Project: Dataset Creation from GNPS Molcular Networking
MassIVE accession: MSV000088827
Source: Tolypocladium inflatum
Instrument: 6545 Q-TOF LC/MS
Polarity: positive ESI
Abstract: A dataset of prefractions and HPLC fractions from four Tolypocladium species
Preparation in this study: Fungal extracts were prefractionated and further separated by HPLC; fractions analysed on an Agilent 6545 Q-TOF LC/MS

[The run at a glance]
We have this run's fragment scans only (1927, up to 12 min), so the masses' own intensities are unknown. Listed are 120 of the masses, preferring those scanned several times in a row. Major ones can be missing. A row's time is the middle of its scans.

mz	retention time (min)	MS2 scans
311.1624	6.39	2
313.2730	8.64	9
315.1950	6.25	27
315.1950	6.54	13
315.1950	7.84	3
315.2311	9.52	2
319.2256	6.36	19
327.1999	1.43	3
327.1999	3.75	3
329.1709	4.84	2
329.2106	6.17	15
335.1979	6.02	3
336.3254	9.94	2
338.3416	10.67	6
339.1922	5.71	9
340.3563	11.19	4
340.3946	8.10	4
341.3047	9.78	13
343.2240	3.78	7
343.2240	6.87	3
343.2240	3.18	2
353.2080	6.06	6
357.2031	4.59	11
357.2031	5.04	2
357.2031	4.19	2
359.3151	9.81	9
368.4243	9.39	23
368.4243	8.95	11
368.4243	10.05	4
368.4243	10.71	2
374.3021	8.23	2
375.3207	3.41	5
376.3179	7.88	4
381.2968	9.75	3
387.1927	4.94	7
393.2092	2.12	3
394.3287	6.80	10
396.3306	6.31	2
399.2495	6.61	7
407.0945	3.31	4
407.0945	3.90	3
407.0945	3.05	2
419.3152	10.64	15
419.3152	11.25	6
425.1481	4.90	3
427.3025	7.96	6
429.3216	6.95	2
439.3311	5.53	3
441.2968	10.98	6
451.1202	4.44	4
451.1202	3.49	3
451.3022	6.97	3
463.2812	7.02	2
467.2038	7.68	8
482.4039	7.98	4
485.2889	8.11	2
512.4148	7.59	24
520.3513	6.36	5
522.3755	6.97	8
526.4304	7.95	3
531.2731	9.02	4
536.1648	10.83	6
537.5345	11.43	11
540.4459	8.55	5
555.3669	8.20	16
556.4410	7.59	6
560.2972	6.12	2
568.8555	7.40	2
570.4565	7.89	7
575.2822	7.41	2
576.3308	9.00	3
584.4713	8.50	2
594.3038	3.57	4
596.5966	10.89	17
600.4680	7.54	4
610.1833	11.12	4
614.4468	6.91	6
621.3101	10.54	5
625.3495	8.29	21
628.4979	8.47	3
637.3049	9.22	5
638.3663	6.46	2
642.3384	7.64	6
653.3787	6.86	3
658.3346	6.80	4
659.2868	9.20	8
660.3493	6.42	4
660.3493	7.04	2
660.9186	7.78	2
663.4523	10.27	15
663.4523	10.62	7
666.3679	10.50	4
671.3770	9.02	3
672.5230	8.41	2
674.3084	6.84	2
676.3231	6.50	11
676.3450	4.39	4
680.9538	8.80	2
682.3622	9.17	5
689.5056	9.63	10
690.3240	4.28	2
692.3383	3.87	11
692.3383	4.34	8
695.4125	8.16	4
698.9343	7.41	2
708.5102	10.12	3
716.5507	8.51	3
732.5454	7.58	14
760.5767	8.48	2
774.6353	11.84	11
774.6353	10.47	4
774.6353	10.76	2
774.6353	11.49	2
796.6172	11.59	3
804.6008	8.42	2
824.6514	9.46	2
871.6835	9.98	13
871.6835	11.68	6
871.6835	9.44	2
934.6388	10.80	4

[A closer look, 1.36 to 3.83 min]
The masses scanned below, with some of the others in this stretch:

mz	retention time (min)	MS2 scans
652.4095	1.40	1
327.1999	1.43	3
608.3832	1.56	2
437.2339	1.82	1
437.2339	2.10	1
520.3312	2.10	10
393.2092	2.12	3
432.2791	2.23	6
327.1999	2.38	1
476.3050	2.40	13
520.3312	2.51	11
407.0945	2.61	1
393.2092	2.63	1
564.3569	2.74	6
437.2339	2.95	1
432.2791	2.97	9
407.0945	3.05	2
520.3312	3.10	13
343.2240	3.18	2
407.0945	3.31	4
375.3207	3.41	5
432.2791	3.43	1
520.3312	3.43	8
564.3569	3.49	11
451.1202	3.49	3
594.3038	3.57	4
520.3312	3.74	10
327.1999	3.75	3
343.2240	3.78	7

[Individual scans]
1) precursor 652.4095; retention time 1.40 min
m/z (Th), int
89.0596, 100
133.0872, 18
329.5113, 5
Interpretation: [M+NH4]+ of C28H58O15; best candidate, uncertain: HO-PEG14-OH, OCCOCCOCCOCCOCCOCCOCCOCCOCCOCCOCCOCCOCCOCCO.
Assigned peaks:
89.0596 C4H9O2+
Ranked candidates for C28H58O15 [M+NH4]+:
HO-PEG14-OH, OCCOCCOCCOCCOCCOCCOCCOCCOCCOCCOCCOCCOCCOCCO 0.65
other 0.35

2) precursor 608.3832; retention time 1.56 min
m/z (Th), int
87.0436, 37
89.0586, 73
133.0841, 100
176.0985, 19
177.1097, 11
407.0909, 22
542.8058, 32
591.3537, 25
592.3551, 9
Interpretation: Composition C26H58NO14+; not identified further. This scan alone may not settle the call. Much of the strong signal is not assigned to this ion.

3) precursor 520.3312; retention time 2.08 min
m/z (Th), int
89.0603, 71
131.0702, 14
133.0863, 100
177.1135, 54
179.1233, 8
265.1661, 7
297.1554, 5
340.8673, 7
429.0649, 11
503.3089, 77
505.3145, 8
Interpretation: Composition C22H50NO12+; not identified further. Likely class: Organooxygen compounds.
Assigned peaks:
177.1135 C11H15NO+•
133.0863 C6H13O3+
131.0702 C6H11O3+
89.0603 C4H9O2+

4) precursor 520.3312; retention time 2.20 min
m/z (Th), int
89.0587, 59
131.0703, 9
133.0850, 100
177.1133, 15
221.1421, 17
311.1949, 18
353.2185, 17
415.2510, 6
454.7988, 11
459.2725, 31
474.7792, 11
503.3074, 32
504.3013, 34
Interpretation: Composition C22H50NO12+; not identified further.
Assigned peaks:
504.3013 C21H46NO12+ (CH4 lost)
503.3074 C22H47O12+ (NH3 lost)
415.2510 C18H39O10+
221.1421 C13H19NO2+•
133.0850 C6H13O3+
131.0703 C6H11O3+
89.0587 C4H9O2+

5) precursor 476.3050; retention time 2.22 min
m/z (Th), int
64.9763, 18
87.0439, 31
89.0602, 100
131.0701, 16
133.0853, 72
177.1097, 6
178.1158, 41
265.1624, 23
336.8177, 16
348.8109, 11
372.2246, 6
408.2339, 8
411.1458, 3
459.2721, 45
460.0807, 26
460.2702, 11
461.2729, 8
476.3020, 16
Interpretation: decaethylene glycol, OCCOCCOCCOCCOCCOCCOCCOCCOCCOCCO; C20H42O11, [M+NH4]+. No standard was run.
Assigned peaks:
476.3020 C20H46NO11+ (precursor)
372.2246 C15H34NO9+
133.0853 C6H13O3+
131.0701 C6H11O3+
89.0602 C4H9O2+
87.0439 C4H7O2+
Ranked candidates for C20H42O11 [M+NH4]+:
decaethylene glycol, OCCOCCOCCOCCOCCOCCOCCOCCOCCOCCO 0.96
other 0.04

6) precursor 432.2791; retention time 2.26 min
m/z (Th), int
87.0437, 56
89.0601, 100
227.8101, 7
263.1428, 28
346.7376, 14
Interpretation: Composition C18H42NO10+; not identified further.
Assigned peaks:
89.0601 C4H9O2+
87.0437 C4H7O2+

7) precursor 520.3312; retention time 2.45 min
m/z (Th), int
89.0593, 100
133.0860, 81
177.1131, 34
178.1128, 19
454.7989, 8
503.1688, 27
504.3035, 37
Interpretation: Composition C22H50NO12+; not identified further. Likely class: Organooxygen compounds.
Assigned peaks:
504.3035 C21H46NO12+ (CH4 lost)
133.0860 C6H13O3+
89.0593 C4H9O2+

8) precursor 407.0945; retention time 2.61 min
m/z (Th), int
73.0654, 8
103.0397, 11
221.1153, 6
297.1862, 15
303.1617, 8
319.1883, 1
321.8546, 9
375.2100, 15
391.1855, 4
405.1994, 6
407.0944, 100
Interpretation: Small ions: 103.0397 C4H7O3+, 73.0654 C4H9O+. Formula: undetermined. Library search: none.

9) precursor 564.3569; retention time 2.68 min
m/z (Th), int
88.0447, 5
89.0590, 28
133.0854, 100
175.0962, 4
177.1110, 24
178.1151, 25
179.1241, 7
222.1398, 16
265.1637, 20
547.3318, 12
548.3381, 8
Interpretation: Tentative: dodecaethylene glycol (C24H50O13, [M+NH4]+), OCCOCCOCCOCCOCCOCCOCCOCCOCCOCCOCCOCCO, or a close isomer.
Assigned peaks:
547.3318 C24H51O13+ (NH3 lost)
265.1637 C12H25O6+
177.1110 C8H17O4+
175.0962 C8H15O4+
133.0854 C6H13O3+
89.0590 C4H9O2+

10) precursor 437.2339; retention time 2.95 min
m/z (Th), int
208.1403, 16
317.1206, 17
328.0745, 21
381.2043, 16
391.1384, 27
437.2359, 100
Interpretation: Best ion formula, uncertain: C18H38NaO10+. Another ion of the same compound would help confirm this.

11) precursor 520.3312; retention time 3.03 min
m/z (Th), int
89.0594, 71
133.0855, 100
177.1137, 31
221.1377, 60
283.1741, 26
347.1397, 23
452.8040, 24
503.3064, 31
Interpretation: Composition C22H50NO12+; not identified further. Likely class: Organooxygen compounds.
Assigned peaks:
503.3064 C22H47O12+ (NH3 lost)
283.1741 C12H27O7+
221.1377 C10H21O5+
177.1137 C11H15NO+•
133.0855 C6H13O3+
89.0594 C4H9O2+

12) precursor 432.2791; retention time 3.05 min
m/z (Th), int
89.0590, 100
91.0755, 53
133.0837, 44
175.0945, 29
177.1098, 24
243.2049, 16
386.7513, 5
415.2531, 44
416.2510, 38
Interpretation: Composition C18H42NO10+; not identified further.
Assigned peaks:
416.2510 C17H38NO10+ (CH4 lost)
415.2531 C18H39O10+ (NH3 lost)
91.0755 C4H11O2+
89.0590 C4H9O2+

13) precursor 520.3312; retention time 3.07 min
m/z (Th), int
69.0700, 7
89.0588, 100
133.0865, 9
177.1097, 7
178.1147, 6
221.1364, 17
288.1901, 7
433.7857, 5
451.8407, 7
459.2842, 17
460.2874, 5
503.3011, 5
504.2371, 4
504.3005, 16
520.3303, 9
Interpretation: undecaethylene glycol, OCCOCCOCCOCCOCCOCCOCCOCCOCCOCCOCCO; C22H46O12, [M+NH4]+. No standard was run.
Assigned peaks:
520.3303 C22H50NO12+ (precursor)
504.3005 C21H46NO12+ (CH4 lost)
133.0865 C6H13O3+
89.0588 C4H9O2+
69.0700 C5H9+
Ranked candidates for C22H46O12 [M+NH4]+:
undecaethylene glycol, OCCOCCOCCOCCOCCOCCOCCOCCOCCOCCOCCO 0.99
other 0.01

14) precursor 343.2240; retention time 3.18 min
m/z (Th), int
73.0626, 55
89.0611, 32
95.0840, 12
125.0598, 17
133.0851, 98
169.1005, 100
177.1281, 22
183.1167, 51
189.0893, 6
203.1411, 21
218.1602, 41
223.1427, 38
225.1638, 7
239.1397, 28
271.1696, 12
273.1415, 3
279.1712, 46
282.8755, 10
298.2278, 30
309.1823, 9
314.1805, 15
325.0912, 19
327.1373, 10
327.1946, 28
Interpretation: Best ion formula, uncertain: C20H32NaO3+.
Assigned peaks:
327.1946 C19H28NaO3+ (CH4 lost)
298.2278 C19H31NaO+•
239.1397 C15H20NaO+
225.1638 C17H21+
203.1411 C12H20NaO+
189.0893 C10H14NaO2+
183.1167 C14H15+
177.1281 C12H17O+
169.1005 C13H13+
125.0598 C7H9O2+

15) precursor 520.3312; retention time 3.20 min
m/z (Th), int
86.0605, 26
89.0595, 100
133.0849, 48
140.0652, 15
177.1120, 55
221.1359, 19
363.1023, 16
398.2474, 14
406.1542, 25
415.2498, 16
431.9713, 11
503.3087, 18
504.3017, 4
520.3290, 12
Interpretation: Composition C22H50NO12+; not identified further.
Assigned peaks:
520.3290 C22H50NO12+ (precursor)
504.3017 C21H46NO12+ (CH4 lost)
503.3087 C22H47O12+ (NH3 lost)
177.1120 C8H17O4+
133.0849 C6H13O3+
89.0595 C4H9O2+

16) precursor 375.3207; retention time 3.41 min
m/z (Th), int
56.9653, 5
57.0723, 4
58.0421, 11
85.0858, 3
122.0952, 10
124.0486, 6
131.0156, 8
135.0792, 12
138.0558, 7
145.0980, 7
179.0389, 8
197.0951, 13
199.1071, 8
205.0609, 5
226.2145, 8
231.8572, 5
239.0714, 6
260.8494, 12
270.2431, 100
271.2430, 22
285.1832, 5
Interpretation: Small ions: 138.0558 C7H8NO2+. Candidate ion formulas, none certain: C20H43N2O4+ 0.26. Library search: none.

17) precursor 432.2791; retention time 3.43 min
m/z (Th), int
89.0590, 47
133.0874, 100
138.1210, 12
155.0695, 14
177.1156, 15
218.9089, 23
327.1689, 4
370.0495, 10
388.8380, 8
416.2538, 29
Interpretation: Composition C18H42NO10+; not identified further.
Assigned peaks:
177.1156 C11H15NO+•
155.0695 C8H11O3+
89.0590 C4H9O2+

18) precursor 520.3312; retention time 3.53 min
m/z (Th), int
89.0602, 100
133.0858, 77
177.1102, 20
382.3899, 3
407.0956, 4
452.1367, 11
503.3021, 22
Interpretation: undecaethylene glycol, OCCOCCOCCOCCOCCOCCOCCOCCOCCOCCOCCO; C22H46O12, [M+NH4]+. No standard was run.
Assigned peaks:
133.0858 C6H13O3+
89.0602 C4H9O2+
Ranked candidates for C22H46O12 [M+NH4]+:
undecaethylene glycol, OCCOCCOCCOCCOCCOCCOCCOCCOCCOCCOCCO 0.94
other 0.06

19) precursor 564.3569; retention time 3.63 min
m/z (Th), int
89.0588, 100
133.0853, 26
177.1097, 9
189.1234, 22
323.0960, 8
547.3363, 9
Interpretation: dodecaethylene glycol, OCCOCCOCCOCCOCCOCCOCCOCCOCCOCCOCCOCCO; C24H50O13, [M+NH4]+. No standard was run.
Assigned peaks:
133.0853 C6H13O3+
89.0588 C4H9O2+
Ranked candidates for C24H50O13 [M+NH4]+:
dodecaethylene glycol, OCCOCCOCCOCCOCCOCCOCCOCCOCCOCCOCCOCCO 0.94
other 0.06

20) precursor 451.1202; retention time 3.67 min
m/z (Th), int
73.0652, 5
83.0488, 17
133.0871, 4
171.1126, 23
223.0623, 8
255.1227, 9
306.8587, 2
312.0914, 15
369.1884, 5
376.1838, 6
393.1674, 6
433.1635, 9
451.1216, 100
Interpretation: Small ions: 73.0652 C4H9O+. Candidate ion formulas, none certain: C16H23N2O13+ 0.08. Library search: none.

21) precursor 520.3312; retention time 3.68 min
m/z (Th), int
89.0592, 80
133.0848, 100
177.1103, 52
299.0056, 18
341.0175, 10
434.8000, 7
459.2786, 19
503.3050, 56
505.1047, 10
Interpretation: undecaethylene glycol, OCCOCCOCCOCCOCCOCCOCCOCCOCCOCCOCCO; C22H46O12, [M+NH4]+. No standard was run.
Assigned peaks:
503.3050 C22H47O12+ (NH3 lost)
459.2786 C20H43O11+ (C2H7NO lost)
133.0848 C6H13O3+
89.0592 C4H9O2+
Ranked candidates for C22H46O12 [M+NH4]+:
undecaethylene glycol, OCCOCCOCCOCCOCCOCCOCCOCCOCCOCCOCCO 0.91
other 0.09

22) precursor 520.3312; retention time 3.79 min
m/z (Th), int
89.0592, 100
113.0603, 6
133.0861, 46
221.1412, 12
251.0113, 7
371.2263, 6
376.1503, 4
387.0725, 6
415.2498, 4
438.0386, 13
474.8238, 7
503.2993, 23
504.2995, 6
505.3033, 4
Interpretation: undecaethylene glycol, OCCOCCOCCOCCOCCOCCOCCOCCOCCOCCOCCO; C22H46O12, [M+NH4]+. No standard was run.
Assigned peaks:
504.2995 C21H46NO12+ (CH4 lost)
371.2263 C16H35O9+
221.1412 C13H19NO2+•
133.0861 C6H13O3+
113.0603 C6H9O2+
89.0592 C4H9O2+
Ranked candidates for C22H46O12 [M+NH4]+:
undecaethylene glycol, OCCOCCOCCOCCOCCOCCOCCOCCOCCOCCOCCO 0.91
other 0.09

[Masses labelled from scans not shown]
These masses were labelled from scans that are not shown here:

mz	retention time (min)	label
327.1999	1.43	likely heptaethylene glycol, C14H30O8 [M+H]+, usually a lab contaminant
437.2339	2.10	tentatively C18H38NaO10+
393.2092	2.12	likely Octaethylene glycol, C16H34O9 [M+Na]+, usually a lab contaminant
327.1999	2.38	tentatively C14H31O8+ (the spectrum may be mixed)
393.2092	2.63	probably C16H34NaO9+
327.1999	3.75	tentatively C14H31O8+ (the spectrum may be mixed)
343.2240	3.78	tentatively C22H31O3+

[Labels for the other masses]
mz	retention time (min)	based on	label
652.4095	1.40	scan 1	tentatively HO-PEG14-OH, C28H58O15 [M+NH4]+, usually a lab contaminant
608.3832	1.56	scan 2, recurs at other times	probably C26H58NO14+ (the spectrum may be mixed) (perhaps background, or a peak's tail)
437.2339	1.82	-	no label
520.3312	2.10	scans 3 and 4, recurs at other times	C22H50NO12+ (perhaps background, or a peak's tail)
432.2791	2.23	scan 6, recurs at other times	C18H42NO10+ (perhaps background, or a peak's tail)
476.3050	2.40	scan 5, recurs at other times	decaethylene glycol, C20H42O11 [M+NH4]+, usually a lab contaminant (perhaps background, or a peak's tail)
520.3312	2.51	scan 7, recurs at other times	C22H50NO12+ (perhaps background, or a peak's tail)
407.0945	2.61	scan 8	no label
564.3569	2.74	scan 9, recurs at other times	tentatively dodecaethylene glycol or an isomer, C24H50O13 [M+NH4]+, usually a lab contaminant (perhaps background, or a peak's tail)
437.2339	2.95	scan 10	tentatively C18H38NaO10+
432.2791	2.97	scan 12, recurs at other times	C18H42NO10+ (perhaps background, or a peak's tail)
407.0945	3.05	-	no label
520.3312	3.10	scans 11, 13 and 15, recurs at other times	undecaethylene glycol, C22H46O12 [M+NH4]+, usually a lab contaminant (perhaps background, or a peak's tail)
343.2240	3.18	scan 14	tentatively C20H32NaO3+
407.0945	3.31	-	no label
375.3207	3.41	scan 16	no label
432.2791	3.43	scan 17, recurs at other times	C18H42NO10+ (perhaps background, or a peak's tail)
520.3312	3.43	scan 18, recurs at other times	undecaethylene glycol, C22H46O12 [M+NH4]+, usually a lab contaminant (perhaps background, or a peak's tail)
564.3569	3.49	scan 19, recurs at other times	dodecaethylene glycol, C24H50O13 [M+NH4]+, usually a lab contaminant (perhaps background, or a peak's tail)
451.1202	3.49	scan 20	no label
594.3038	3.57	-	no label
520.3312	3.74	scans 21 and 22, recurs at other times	undecaethylene glycol, C22H46O12 [M+NH4]+, usually a lab contaminant (perhaps background, or a peak's tail)